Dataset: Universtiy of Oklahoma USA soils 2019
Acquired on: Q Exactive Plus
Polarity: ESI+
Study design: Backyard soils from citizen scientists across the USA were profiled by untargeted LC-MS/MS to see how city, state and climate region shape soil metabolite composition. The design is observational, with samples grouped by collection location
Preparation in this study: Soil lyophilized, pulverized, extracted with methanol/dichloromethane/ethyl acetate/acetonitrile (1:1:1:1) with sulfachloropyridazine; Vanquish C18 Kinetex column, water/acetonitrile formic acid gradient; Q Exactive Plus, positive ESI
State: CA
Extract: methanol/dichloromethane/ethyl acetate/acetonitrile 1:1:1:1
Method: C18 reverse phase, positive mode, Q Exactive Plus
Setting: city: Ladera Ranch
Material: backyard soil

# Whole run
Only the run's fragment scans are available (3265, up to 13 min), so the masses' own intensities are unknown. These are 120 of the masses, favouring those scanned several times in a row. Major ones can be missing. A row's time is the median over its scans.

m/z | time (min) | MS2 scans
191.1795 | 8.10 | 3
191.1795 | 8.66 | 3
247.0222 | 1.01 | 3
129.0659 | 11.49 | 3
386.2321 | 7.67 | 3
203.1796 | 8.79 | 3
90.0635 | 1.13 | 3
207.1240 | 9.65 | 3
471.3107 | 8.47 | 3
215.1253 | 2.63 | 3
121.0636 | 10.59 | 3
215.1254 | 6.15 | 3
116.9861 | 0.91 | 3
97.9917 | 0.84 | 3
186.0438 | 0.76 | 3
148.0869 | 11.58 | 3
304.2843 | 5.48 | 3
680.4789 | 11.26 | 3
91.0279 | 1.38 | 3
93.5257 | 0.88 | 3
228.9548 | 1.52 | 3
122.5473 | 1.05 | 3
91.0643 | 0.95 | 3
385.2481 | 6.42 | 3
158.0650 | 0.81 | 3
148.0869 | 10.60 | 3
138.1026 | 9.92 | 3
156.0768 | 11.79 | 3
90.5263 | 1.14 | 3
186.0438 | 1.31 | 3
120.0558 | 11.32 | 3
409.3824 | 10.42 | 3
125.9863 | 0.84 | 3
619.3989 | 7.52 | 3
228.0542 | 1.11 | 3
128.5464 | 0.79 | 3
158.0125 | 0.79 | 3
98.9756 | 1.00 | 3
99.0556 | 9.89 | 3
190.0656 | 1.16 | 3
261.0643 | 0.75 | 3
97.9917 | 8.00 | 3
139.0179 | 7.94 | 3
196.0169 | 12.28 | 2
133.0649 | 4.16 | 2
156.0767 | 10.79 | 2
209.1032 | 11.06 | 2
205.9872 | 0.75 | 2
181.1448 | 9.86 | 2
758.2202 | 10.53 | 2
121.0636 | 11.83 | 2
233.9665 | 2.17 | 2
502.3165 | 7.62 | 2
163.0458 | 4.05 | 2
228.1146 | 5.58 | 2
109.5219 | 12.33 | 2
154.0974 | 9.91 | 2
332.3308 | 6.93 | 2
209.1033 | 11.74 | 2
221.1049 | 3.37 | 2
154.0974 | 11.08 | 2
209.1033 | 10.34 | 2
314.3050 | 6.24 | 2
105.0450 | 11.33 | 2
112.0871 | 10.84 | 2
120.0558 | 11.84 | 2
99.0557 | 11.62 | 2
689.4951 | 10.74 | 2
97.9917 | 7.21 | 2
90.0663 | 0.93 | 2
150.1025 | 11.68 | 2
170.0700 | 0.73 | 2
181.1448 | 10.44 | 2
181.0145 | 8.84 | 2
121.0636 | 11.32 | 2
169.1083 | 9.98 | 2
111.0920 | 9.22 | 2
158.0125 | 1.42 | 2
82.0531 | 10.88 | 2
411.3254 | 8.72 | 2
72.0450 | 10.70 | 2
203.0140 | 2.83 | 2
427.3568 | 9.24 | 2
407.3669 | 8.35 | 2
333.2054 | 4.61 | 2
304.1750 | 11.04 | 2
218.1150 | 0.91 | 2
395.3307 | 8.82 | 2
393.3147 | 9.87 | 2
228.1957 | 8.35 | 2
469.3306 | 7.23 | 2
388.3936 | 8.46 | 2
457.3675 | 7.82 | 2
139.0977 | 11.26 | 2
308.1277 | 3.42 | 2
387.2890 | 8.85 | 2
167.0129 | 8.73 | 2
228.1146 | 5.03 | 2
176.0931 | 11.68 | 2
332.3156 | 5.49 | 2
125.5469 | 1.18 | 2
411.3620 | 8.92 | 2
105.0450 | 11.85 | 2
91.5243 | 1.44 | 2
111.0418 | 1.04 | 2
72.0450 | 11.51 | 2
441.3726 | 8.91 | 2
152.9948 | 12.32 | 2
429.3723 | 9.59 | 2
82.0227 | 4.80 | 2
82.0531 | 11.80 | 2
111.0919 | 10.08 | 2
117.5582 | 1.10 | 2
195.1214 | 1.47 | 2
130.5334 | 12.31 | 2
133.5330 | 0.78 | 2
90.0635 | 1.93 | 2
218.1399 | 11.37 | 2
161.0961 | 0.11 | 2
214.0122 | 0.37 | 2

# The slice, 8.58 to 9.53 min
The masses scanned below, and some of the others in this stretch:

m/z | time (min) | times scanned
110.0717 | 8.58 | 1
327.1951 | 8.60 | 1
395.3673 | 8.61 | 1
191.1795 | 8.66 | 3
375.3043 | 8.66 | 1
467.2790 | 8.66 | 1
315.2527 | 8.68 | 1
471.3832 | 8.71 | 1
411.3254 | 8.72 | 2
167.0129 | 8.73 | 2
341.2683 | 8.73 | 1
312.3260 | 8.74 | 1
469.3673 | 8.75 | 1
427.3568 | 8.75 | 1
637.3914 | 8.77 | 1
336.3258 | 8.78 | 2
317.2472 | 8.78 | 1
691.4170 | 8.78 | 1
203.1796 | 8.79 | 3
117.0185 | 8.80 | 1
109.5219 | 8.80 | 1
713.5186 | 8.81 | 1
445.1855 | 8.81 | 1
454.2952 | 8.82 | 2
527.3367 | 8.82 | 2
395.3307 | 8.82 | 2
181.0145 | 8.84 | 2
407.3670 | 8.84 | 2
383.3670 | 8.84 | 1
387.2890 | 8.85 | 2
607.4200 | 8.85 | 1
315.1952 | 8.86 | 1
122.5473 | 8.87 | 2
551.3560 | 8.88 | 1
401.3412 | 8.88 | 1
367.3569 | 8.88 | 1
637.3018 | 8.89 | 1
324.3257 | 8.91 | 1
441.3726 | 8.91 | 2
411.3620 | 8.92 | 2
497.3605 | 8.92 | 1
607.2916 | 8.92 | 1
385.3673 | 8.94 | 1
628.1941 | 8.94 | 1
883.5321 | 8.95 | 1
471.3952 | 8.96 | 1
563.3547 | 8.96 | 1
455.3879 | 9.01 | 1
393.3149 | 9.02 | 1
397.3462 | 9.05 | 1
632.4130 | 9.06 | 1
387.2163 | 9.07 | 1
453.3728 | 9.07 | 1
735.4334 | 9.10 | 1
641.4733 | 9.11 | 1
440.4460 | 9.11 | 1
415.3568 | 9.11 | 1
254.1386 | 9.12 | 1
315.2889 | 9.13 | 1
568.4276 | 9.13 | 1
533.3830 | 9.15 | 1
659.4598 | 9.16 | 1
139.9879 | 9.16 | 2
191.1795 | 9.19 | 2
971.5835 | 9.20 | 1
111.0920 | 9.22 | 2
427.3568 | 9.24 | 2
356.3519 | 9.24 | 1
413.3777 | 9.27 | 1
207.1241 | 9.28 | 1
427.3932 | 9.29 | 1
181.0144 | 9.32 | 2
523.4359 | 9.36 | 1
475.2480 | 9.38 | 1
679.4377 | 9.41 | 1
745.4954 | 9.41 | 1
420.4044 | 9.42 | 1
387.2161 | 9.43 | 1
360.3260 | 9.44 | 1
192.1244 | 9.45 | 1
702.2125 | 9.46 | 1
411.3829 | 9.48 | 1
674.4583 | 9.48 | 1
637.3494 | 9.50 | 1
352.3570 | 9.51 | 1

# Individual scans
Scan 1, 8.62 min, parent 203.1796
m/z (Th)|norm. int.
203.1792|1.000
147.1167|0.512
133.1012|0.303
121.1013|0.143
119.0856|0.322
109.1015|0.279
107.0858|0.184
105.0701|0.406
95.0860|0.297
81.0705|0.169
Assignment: Ion formula C15H23+; adduct and structure open.
Annotated peaks: 81.0705 C6H9+ | 95.0860 C7H11+ | 105.0701 C8H9+ | 107.0858 C8H11+ | 109.1015 C8H13+ | 119.0856 C9H11+ | 121.1013 C9H13+ | 133.1012 C10H13+ | 147.1167 C11H15+ | 203.1792 precursor

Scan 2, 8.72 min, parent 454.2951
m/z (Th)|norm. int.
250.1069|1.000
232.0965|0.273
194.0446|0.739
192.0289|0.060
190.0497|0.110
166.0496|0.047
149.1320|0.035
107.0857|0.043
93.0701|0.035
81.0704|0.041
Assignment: Ranked ion formulas (unconfirmed): C28H40NO4+ 0.89. The first would be C28H39NO4 as [M+H]+. Assuming C28H40NO4+: assigned ions: 250.1069 C13H16NO4+, 232.0965 C13H14NO3+, 194.0446 C9H8NO4+, 192.0289 C9H6NO4+, 190.0497 C10H8NO3+, 166.0496 C8H8NO3+, 107.0857 C8H11+, 81.0704 C6H9+.

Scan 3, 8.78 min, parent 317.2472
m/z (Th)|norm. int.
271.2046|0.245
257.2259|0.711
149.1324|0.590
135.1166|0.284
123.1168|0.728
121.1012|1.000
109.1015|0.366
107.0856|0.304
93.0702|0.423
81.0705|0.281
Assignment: Ion formula C21H33O2+; adduct and structure open.
Annotated peaks: 81.0705 C6H9+ | 93.0702 C7H9+ | 107.0856 C8H11+ | 109.1015 C8H13+ | 121.1012 C9H13+ | 123.1168 C9H15+ | 135.1166 C10H15+ | 149.1324 C11H17+ | 257.2259 C19H29+

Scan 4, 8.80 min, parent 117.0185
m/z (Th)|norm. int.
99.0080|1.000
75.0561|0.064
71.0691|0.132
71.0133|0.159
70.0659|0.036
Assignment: Ion formula C4H5O4+; adduct and structure open. May be an in-source fragment.
Annotated peaks: 71.0133 C3H3O2+ | 99.0080 C4H3O3+

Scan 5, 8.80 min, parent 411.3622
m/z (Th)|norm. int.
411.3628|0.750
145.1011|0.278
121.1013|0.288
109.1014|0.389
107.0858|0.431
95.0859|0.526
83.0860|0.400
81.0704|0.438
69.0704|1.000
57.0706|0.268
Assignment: Level 3: related to the [M+H]+ ion of ergocalciferol, C=C1CCC(O)CC1=CC=C1CCCC2(C)C1CCC2C(C)C=CC(C)C(C)C, with +CH2 (+14.0157 Da). (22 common, 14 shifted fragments) Ion C29H47O+, neutral C29H46O. Reads as one more CH2 (methylated form or homolog). The link is tentative.
Annotated peaks: 57.0706 C4H9+ | 69.0704 C5H9+ | 81.0704 C6H9+ | 83.0860 C6H11+ | 95.0859 C7H11+ | 107.0858 C8H11+ | 109.1014 C8H13+ | 121.1013 C9H13+ | 145.1011 C11H13+ | 411.3628 precursor

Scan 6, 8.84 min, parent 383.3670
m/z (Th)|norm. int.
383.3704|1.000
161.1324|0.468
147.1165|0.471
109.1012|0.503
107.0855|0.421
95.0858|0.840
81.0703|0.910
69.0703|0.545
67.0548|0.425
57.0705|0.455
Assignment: Ranked ion formulas (unconfirmed): C28H47+ 0.90. Assuming C28H47+: fragments: 161.1324 C12H17+, 147.1165 C11H15+, 109.1012 C8H13+, 107.0855 C8H11+, 95.0858 C7H11+, 81.0703 C6H9+, 69.0703 C5H9+, 67.0548 C5H7+, 57.0705 C4H9+.

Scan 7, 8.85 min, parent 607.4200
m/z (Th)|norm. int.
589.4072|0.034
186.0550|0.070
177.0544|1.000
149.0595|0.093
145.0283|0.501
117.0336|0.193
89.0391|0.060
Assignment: C35H59O8+; most likely C35H58O8 as [M+H]+. No structure assigned.
Annotated peaks: 89.0391 C7H5+ | 117.0336 C8H5O+ | 145.0283 C9H5O2+ | 149.0595 C9H9O2+ | 177.0544 C10H9O3+
Chance of each structure for C35H58O8 [M+H]+: 0.19 COc1cc(C=CC(=O)OCCCCCCCCCCCCCCCCCCCCCC(=O)OCC(O)CO)ccc1O (in silico) | 0.81 something else

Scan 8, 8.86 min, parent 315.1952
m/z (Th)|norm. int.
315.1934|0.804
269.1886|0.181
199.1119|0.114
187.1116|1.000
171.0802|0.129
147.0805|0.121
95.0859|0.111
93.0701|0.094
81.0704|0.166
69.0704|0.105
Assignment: [M+H]+ of C20H26O3. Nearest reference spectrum 1,4a-dimethyl-9-oxo-7-propan-2-yl-3,4,10,10a-tetrahydro-2H-phenanthrene-1-carboxylic acid, CC(C)c1ccc2c(c1)C(=O)CC1C(C)(C(=O)O)CCCC21C; the fit is partial, so an isomer is as likely.
Annotated peaks: 69.0704 C5H9+ | 81.0704 C6H9+ | 93.0701 C7H9+ | 95.0859 C7H11+ | 147.0805 C10H11O+ | 171.0802 C12H11O+ | 187.1116 C13H15O+ | 199.1119 C14H15O+ | 315.1934 precursor

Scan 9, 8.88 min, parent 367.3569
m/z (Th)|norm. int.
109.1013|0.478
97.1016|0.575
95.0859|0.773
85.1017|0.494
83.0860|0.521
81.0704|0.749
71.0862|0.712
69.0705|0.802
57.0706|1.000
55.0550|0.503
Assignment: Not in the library, but it fragments like FA 22:1 offset by +28.0313 = +C2H4. (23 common, 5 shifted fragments) Formula C24H46O2, [M+H]+. Probably C2H4 more (chain two carbons longer, or two methyls); the site is not known.
Annotated peaks: 55.0550 C4H7+ | 57.0706 C4H9+ | 69.0705 C5H9+ | 71.0862 C5H11+ | 81.0704 C6H9+ | 83.0860 C6H11+ | 85.1017 C6H13+ | 95.0859 C7H11+ | 97.1016 C7H13+ | 109.1013 C8H13+

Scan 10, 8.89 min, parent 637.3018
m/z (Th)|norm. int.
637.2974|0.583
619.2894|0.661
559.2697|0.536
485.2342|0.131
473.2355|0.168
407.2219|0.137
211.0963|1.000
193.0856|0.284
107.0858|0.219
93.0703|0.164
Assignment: Ranked ion formulas (unconfirmed): C36H45O10+ 0.80; C37H41N4O6+ 0.19. The first would be C36H44O10 as [M+H]+. Assuming C36H45O10+: fragments: 619.2894 C36H43O9+, 559.2697 C34H39O7+, 485.2342 C31H33O5+, 407.2219 C26H31O4+, 211.0963 C11H15O4+, 193.0856 C11H13O3+, 107.0858 C8H11+, 93.0703 C7H9+.

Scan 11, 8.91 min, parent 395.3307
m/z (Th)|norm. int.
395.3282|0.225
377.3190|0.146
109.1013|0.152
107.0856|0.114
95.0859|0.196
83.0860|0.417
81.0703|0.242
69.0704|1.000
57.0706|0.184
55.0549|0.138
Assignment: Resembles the [M+H]+ spectrum of ergocalciferol (C=C1CCC(O)CC1=CC=C1CCCC2(C)C1CCC2C(C)C=CC(C)C(C)C, m/z 397.3465); the precursor differs by -H2. 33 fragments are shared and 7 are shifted. That gives C28H42O ([M+H]+). Probably two fewer hydrogens (one more ring or double bond); the site is not known. The scaffold is a hypothesis.
Annotated peaks: 55.0549 C4H7+ | 57.0706 C4H9+ | 69.0704 C5H9+ | 81.0703 C6H9+ | 83.0860 C6H11+ | 95.0859 C7H11+ | 107.0856 C8H11+ | 109.1013 C8H13+ | 377.3190 C28H41+ | 395.3282 precursor

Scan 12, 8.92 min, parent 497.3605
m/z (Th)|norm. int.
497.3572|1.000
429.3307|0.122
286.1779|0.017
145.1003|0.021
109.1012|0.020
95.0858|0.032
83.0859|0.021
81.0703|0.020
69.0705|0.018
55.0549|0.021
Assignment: Low-mass fragments fit 109.1012 C8H13+, 95.0858 C7H11+, 83.0859 C6H11+, 81.0703 C6H9+, 69.0705 C5H9+, 55.0549 C4H7+.

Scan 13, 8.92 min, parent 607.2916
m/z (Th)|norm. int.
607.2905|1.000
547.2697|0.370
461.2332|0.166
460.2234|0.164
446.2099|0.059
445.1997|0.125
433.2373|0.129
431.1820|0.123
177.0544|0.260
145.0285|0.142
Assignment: Ion formula probably C36H39N4O5+.
Annotated peaks: 145.0285 C9H5O2+ | 177.0544 C10H9O3+ | 460.2234 C27H30N3O4+ | 547.2697 C34H35N4O3+ | 607.2905 precursor

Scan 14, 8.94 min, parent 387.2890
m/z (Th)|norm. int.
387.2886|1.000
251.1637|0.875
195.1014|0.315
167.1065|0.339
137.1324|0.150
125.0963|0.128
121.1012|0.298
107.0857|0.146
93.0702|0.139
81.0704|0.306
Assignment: Ion formula C25H39O3+; adduct and structure open.
Annotated peaks: 81.0704 C6H9+ | 93.0702 C7H9+ | 107.0857 C8H11+ | 121.1012 C9H13+ | 125.0963 C8H13O+ | 137.1324 C10H17+ | 167.1065 C10H15O2+ | 195.1014 C11H15O3+ | 251.1637 C15H23O3+ | 387.2886 precursor

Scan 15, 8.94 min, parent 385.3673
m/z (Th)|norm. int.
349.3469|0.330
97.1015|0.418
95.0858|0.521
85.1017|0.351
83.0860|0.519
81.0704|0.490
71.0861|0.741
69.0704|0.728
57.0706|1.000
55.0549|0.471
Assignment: C24H49O3+; most likely C24H48O3 as [M+H]+. No structure assigned. Class: Fatty Acyls.
Annotated peaks: 55.0549 C4H7+ | 57.0706 C4H9+ | 69.0704 C5H9+ | 71.0861 C5H11+ | 81.0704 C6H9+ | 83.0860 C6H11+ | 85.1017 C6H13+ | 95.0858 C7H11+ | 97.1015 C7H13+ | 349.3469 C24H45O+

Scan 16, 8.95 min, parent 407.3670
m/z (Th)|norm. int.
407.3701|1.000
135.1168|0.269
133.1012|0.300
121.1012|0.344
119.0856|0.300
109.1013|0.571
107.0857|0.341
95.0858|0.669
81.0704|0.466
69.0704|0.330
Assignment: Ion formula C30H47+; adduct and structure open.
Annotated peaks: 69.0704 C5H9+ | 81.0704 C6H9+ | 95.0858 C7H11+ | 107.0857 C8H11+ | 109.1013 C8H13+ | 119.0856 C9H11+ | 121.1012 C9H13+ | 133.1012 C10H13+ | 135.1168 C10H15+ | 407.3701 precursor

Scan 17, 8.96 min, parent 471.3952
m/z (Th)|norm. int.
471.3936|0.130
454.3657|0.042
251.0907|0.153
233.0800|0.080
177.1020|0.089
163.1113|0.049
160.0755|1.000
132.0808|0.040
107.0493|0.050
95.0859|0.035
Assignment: [M+H]+ of C30H50N2O2; a weak lead is N-arachinoyl-5-hydroxytryptamide, CCCCCCCCCCCCCCCCCCCC(=O)NCCc1c[nH]c2ccc(O)cc12 or something close to it.
Annotated peaks: 107.0493 C7H7O+ | 132.0808 C9H10N+ | 160.0755 C10H10NO+ | 163.1113 C11H15O+ | 177.1020 C10H13N2O+ | 471.3936 precursor

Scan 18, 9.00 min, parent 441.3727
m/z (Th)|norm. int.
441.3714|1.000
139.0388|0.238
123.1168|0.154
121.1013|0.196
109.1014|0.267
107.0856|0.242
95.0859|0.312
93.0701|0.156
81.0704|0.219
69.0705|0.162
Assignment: C30H49O2+; most likely C30H48O2 as [M+H]+. No structure assigned.
Annotated peaks: 69.0705 C5H9+ | 81.0704 C6H9+ | 93.0701 C7H9+ | 95.0859 C7H11+ | 107.0856 C8H11+ | 109.1014 C8H13+ | 121.1013 C9H13+ | 123.1168 C9H15+ | 441.3714 precursor
Chance of each structure for C30H48O2 [M+H]+: 0.08 allobetulone, CC1(C)CCC23CCC4(C)C(CCC5C6(C)CCC(=O)C(C)(C)C6CCC54C)C2C1OC3 | 0.06 Canophyllal, CC1C(=O)CCC2C1(C)CCC1C2(C)CCC2(C)C3CC(C)(C)CCC3(C=O)CCC12C | 0.86 something else

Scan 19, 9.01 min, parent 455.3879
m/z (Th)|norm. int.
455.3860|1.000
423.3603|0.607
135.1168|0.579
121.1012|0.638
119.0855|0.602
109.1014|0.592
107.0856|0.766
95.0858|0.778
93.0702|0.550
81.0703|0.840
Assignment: Ranked ion formulas (unconfirmed): C31H51O2+ 0.79. Assuming C31H51O2+: assigned product ions: 135.1168 C10H15+, 121.1012 C9H13+, 119.0855 C9H11+, 109.1014 C8H13+, 107.0856 C8H11+, 95.0858 C7H11+, 93.0702 C7H9+, 81.0703 C6H9+.

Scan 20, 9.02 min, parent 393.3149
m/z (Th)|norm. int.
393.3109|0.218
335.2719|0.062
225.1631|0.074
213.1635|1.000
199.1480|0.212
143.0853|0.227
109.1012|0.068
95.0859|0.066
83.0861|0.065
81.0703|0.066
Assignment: Ion formula C28H41O+; adduct and structure open.
Annotated peaks: 81.0703 C6H9+ | 83.0861 C6H11+ | 95.0859 C7H11+ | 109.1012 C8H13+ | 143.0853 C11H11+ | 199.1480 C15H19+ | 213.1635 C16H21+ | 225.1631 C17H21+

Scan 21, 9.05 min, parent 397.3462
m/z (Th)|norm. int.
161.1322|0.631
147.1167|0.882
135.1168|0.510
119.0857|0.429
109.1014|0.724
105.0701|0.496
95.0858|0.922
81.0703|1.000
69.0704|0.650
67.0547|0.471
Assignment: Ion formula C28H45O+; adduct and structure open.
Annotated peaks: 67.0547 C5H7+ | 69.0704 C5H9+ | 81.0703 C6H9+ | 95.0858 C7H11+ | 105.0701 C8H9+ | 109.1014 C8H13+ | 119.0857 C9H11+ | 135.1168 C10H15+ | 147.1167 C11H15+ | 161.1322 C12H17+

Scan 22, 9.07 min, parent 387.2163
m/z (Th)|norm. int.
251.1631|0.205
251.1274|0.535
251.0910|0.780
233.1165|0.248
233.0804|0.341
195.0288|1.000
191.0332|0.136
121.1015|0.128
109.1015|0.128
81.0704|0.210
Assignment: C23H31O5+; most likely C23H30O5 as [M+H]+. No structure assigned.
Annotated peaks: 81.0704 C6H9+ | 109.1015 C8H13+ | 121.1015 C9H13+ | 191.0332 C10H7O4+ | 195.0288 C9H7O5+ | 233.0804 C13H13O4+ | 233.1165 C14H17O3+ | 251.0910 C13H15O5+ | 251.1274 C14H19O4+
Chance of each structure for C23H30O5 [M+H]+: 0.06 CC(C)CC(=O)c1c(O)c(C=O)c(O)c2c1OC1(C)C(C2)CC2(C(C)C)CC21 | 0.05 euglobal IIC, CC(C)CC(=O)c1c(O)c(C=O)c2c(c1O)CC1CC(C(C)C)C=CC1(C)O2 | 0.04 euglobal T1, CC(C)CC(=O)c1c(O)c(C=O)c(O)c2c1OC1(C)C=CC(C(C)C)CC1C2 | 0.04 Euglobal Ib, CC(C)CC1CC2(CCC3(C(C)C)CC23)Oc2c(C=O)c(O)c(C=O)c(O)c21 | 0.03 Euglobal G3, CC(C)CC(=O)c1c(O)c(C=O)c2c(c1O)CCC1(CCC3CC1C3(C)C)O2 | 0.78 something else

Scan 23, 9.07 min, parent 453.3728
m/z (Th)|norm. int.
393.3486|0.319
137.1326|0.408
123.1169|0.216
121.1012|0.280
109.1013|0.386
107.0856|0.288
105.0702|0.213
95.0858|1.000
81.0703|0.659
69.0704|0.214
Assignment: Ion formula C31H49O2+; adduct and structure open.
Annotated peaks: 69.0704 C5H9+ | 81.0703 C6H9+ | 95.0858 C7H11+ | 105.0702 C8H9+ | 107.0856 C8H11+ | 109.1013 C8H13+ | 121.1012 C9H13+ | 123.1169 C9H15+ | 137.1326 C10H17+

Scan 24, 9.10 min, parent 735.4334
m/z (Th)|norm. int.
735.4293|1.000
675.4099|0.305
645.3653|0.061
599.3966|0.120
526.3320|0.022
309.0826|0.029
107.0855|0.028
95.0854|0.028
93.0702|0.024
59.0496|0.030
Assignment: Low-mass fragments fit 107.0855 C8H11+, 95.0854 C7H11+, 93.0702 C7H9+, 59.0496 C3H7O+.

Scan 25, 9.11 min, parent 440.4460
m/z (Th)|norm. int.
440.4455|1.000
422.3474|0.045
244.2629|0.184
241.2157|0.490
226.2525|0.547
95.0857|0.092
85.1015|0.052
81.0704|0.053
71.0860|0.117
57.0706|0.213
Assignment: C28H58NO2+; most likely C28H57NO2 as [M+H]+. No structure assigned.
Annotated peaks: 57.0706 C4H9+ | 71.0860 C5H11+ | 81.0704 C6H9+ | 85.1015 C6H13+ | 95.0857 C7H11+ | 226.2525 C15H32N+ | 241.2157 C15H29O2+ | 244.2629 C15H34NO+ | 440.4455 precursor

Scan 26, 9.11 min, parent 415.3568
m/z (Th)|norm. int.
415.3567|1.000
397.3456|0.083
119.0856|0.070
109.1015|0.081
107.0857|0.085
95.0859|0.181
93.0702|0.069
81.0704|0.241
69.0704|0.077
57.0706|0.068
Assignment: Ion formula C28H47O2+; adduct and structure open.
Annotated peaks: 57.0706 C4H9+ | 69.0704 C5H9+ | 81.0704 C6H9+ | 93.0702 C7H9+ | 95.0859 C7H11+ | 107.0857 C8H11+ | 109.1015 C8H13+ | 119.0856 C9H11+ | 397.3456 C28H45O+ | 415.3567 precursor

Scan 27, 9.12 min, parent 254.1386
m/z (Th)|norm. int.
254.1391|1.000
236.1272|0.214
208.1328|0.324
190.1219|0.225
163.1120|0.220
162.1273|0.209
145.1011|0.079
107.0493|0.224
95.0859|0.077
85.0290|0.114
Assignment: Ion formula C13H20NO4+; adduct and structure open.
Annotated peaks: 85.0290 C4H5O2+ | 95.0859 C7H11+ | 107.0493 C7H7O+ | 145.1011 C11H13+ | 162.1273 C11H16N+ | 163.1120 C11H15O+ | 190.1219 C12H16NO+ | 208.1328 C12H18NO2+ | 254.1391 precursor

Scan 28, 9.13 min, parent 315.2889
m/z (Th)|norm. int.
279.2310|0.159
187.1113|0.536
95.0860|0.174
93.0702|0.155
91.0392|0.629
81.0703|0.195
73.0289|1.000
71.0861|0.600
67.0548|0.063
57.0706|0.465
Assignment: C19H39O3+; most likely C19H38O3 as [M+H]+. No structure assigned.
Annotated peaks: 57.0706 C4H9+ | 67.0548 C5H7+ | 71.0861 C5H11+ | 73.0289 C3H5O2+ | 81.0703 C6H9+ | 91.0392 C3H7O3+ | 93.0702 C7H9+ | 95.0860 C7H11+
Chance of each structure for C19H38O3 [M+H]+: 0.20 hexadecyl 3-hydroxypropanoate, CCCCCCCCCCCCCCCCOC(=O)CCO | 0.06 hexadecyl 2-hydroxypropanoate, CCCCCCCCCCCCCCCCOC(=O)C(C)O | 0.74 something else

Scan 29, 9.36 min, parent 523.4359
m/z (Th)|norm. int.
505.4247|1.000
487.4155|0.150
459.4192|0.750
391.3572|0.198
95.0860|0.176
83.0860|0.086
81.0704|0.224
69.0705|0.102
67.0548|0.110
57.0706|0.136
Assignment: Ion formula probably C32H59O5+.
Annotated peaks: 57.0706 C4H9+ | 67.0548 C5H7+ | 69.0705 C5H9+ | 81.0704 C6H9+ | 83.0860 C6H11+ | 95.0860 C7H11+ | 391.3572 C26H47O2+ | 459.4192 C31H55O2+ | 487.4155 C32H55O3+ | 505.4247 C32H57O4+

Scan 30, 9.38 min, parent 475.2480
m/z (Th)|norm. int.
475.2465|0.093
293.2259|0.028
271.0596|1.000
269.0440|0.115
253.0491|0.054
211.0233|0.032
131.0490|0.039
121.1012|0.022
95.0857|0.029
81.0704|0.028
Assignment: Ion formula probably C30H35O5+.
Annotated peaks: 253.0491 C15H9O4+ | 269.0440 C15H9O5+ | 271.0596 C15H11O5+ | 475.2465 precursor
Chance of each structure for C30H34O5 [M+H]+: 0.13 Psidial A, C=C1CCC2C(c3ccccc3)c3c(O)c(C=O)c(O)c(C=O)c3OC2(C)CCC2C1CC2(C)C | 0.12 CC(C)=CCCC(C)=CCCC(C)=CCOc1c(O)cc2oc(-c3ccccc3)cc(=O)c2c1O | 0.11 CC(C)=CCCC(C)=CCCC(C)=CCOc1cc2oc(-c3ccccc3)cc(=O)c2c(O)c1O | 0.10 Guajadial B, CC1=CCC(C)(C)C=CCC2(C)Oc3c(C=O)c(O)c(C=O)c(O)c3C(c3ccccc3)C2CC1 | 0.04 Guajadial C, CC(C)C1CCC(C)C2CCC3(C=C12)CC(c1ccccc1)c1c(O)c(C=O)c(O)c(C=O)c1O3 | 0.50 something else

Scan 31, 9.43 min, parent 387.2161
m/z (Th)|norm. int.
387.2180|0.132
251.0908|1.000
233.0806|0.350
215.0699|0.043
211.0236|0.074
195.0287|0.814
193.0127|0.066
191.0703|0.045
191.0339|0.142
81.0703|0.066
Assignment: C23H31O5+; most likely C23H30O5 as [M+H]+. No structure assigned.
Annotated peaks: 81.0703 C6H9+ | 191.0339 C10H7O4+ | 191.0703 C11H11O3+ | 193.0127 C9H5O5+ | 195.0287 C9H7O5+ | 215.0699 C13H11O3+ | 233.0806 C13H13O4+ | 251.0908 C13H15O5+ | 387.2180 precursor
Chance of each structure for C23H30O5 [M+H]+: 0.06 CC(C)CC(=O)c1c(O)c(C=O)c(O)c2c1OC1(C)C(C2)CC2(C(C)C)CC21 | 0.05 euglobal IIC, CC(C)CC(=O)c1c(O)c(C=O)c2c(c1O)CC1CC(C(C)C)C=CC1(C)O2 | 0.04 euglobal T1, CC(C)CC(=O)c1c(O)c(C=O)c(O)c2c1OC1(C)C=CC(C(C)C)CC1C2 | 0.04 Euglobal Ib, CC(C)CC1CC2(CCC3(C(C)C)CC23)Oc2c(C=O)c(O)c(C=O)c(O)c21 | 0.03 Euglobal G3, CC(C)CC(=O)c1c(O)c(C=O)c2c(c1O)CCC1(CCC3CC1C3(C)C)O2 | 0.78 something else

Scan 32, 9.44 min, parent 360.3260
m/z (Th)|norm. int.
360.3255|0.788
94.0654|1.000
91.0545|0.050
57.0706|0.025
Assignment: C24H42NO+; most likely C24H41NO as [M+H]+. No structure assigned.
Annotated peaks: 91.0545 C7H7+ | 94.0654 C6H8N+ | 360.3255 precursor
Chance of each structure for C24H41NO [M+H]+: 0.22 N-phenyloctadecanamide, CCCCCCCCCCCCCCCCCC(=O)Nc1ccccc1 | 0.06 N,N-bis(prop-1-ynyl)octadecanamide, CC#CN(C#CC)C(=O)CCCCCCCCCCCCCCCCC | 0.72 something else

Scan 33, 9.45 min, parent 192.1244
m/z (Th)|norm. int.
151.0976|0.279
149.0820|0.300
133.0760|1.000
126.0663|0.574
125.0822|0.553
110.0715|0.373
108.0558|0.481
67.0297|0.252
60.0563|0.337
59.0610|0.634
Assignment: C9H14N5+; most likely C9H13N5 as [M+H]+. No structure assigned.
Annotated peaks: 59.0610 C2H7N2+ | 67.0297 C3H3N2+ | 108.0558 C5H6N3+ | 110.0715 C5H8N3+ | 125.0822 C5H9N4+ | 133.0760 C8H9N2+ | 149.0820 C7H9N4+ | 151.0976 C7H11N4+

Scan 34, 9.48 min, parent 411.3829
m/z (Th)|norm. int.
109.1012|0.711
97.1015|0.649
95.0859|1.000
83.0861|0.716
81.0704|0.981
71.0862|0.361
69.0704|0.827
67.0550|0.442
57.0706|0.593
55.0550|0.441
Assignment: Ion formula C26H51O3+; adduct and structure open.
Annotated peaks: 55.0550 C4H7+ | 57.0706 C4H9+ | 67.0550 C5H7+ | 69.0704 C5H9+ | 71.0862 C5H11+ | 81.0704 C6H9+ | 83.0861 C6H11+ | 95.0859 C7H11+ | 97.1015 C7H13+ | 109.1012 C8H13+

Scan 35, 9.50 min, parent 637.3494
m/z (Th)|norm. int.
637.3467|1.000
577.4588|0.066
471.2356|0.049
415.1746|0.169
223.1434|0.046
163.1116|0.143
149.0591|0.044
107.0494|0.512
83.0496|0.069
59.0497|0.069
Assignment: Low-mass fragments fit 107.0494 C7H7O+, 83.0496 C5H7O+, 59.0497 C3H7O+.

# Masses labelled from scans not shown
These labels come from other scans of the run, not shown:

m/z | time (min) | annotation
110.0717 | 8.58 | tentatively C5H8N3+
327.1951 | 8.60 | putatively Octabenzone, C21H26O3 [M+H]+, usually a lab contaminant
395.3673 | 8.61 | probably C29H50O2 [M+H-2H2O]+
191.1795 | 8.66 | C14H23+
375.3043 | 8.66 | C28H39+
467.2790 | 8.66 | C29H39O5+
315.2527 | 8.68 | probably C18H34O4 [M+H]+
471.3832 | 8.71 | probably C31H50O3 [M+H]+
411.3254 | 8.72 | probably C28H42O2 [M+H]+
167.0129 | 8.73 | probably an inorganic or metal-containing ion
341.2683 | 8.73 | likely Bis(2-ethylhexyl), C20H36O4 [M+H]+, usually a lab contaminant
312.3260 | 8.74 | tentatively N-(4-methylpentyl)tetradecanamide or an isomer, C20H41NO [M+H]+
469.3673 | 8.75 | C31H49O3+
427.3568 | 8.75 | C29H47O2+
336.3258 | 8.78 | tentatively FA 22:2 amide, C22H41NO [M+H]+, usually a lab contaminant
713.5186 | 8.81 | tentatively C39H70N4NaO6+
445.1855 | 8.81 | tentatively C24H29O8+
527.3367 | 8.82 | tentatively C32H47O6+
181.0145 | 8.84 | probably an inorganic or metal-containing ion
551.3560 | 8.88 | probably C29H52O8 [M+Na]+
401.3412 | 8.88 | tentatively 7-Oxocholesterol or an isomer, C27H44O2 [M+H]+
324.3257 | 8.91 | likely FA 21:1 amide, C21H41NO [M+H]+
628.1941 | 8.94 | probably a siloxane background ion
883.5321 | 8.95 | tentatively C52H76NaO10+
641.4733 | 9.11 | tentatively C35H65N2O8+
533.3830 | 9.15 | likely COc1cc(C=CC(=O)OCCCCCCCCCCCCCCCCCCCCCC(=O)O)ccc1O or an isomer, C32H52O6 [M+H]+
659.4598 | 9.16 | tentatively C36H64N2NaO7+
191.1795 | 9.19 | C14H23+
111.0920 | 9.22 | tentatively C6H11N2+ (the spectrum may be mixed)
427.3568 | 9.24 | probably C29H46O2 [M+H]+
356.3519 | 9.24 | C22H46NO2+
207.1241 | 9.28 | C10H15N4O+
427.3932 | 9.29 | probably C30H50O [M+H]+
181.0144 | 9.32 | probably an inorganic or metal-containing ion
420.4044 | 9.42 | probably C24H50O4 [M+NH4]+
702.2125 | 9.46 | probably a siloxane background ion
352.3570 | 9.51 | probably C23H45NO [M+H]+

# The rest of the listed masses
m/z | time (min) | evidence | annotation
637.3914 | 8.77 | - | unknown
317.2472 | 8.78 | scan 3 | C21H33O2+
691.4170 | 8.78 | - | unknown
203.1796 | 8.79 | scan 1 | C15H23+
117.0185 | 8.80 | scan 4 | C4H5O4+
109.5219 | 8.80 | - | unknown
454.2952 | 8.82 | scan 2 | unknown
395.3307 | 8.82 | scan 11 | probably C28H42O [M+H]+
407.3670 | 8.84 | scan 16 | C30H47+
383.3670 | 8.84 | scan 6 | unknown
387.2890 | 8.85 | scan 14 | C25H39O3+
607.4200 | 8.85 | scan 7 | probably C35H58O8 [M+H]+
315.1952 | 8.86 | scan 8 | tentatively 1,4a-dimethyl-9-oxo-7-propan-2-yl-3,4,10,10a-tetrahydro-2H-phenanthrene-1-carboxylic acid or an isomer, C20H26O3 [M+H]+
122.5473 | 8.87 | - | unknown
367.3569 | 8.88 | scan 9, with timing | probably [M+H-H2O]+ of the molecule that gives 385.3673 (C24H48O3)
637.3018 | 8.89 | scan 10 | unknown
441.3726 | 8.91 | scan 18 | probably C30H48O2 [M+H]+
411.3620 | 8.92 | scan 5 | probably C29H46O [M+H]+
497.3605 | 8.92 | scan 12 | unknown
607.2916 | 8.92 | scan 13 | tentatively C36H39N4O5+
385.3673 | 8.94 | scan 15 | probably C24H48O3 [M+H]+
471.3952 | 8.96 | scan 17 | tentatively N-arachinoyl-5-hydroxytryptamide or an isomer, C30H50N2O2 [M+H]+
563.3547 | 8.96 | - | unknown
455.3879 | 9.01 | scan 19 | unknown
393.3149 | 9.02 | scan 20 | C28H41O+
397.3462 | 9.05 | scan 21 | C28H45O+
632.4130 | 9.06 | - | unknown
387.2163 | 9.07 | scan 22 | probably C23H30O5 [M+H]+
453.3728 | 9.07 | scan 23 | C31H49O2+
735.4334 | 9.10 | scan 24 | unknown
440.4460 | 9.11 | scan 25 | probably C28H57NO2 [M+H]+
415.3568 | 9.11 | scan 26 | C28H47O2+
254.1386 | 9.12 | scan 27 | C13H20NO4+
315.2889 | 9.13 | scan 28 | probably C19H38O3 [M+H]+
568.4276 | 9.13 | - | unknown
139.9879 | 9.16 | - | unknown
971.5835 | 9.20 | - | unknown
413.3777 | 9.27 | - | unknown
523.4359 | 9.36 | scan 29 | tentatively C32H59O5+
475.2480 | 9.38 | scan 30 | tentatively C30H35O5+
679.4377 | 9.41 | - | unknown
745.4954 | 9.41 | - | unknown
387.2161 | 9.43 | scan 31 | probably C23H30O5 [M+H]+
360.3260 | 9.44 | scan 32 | probably C24H41NO [M+H]+
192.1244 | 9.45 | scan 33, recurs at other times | probably C9H13N5 [M+H]+ (perhaps background, or a peak's tail)
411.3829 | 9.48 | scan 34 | C26H51O3+
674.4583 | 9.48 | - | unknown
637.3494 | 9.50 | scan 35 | unknown

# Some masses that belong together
- At 8.94 min, 2 masses probably come from one molecule, C24H48O3: 385.3673 [M+H]+ and 367.3569 [M+H-H2O]+.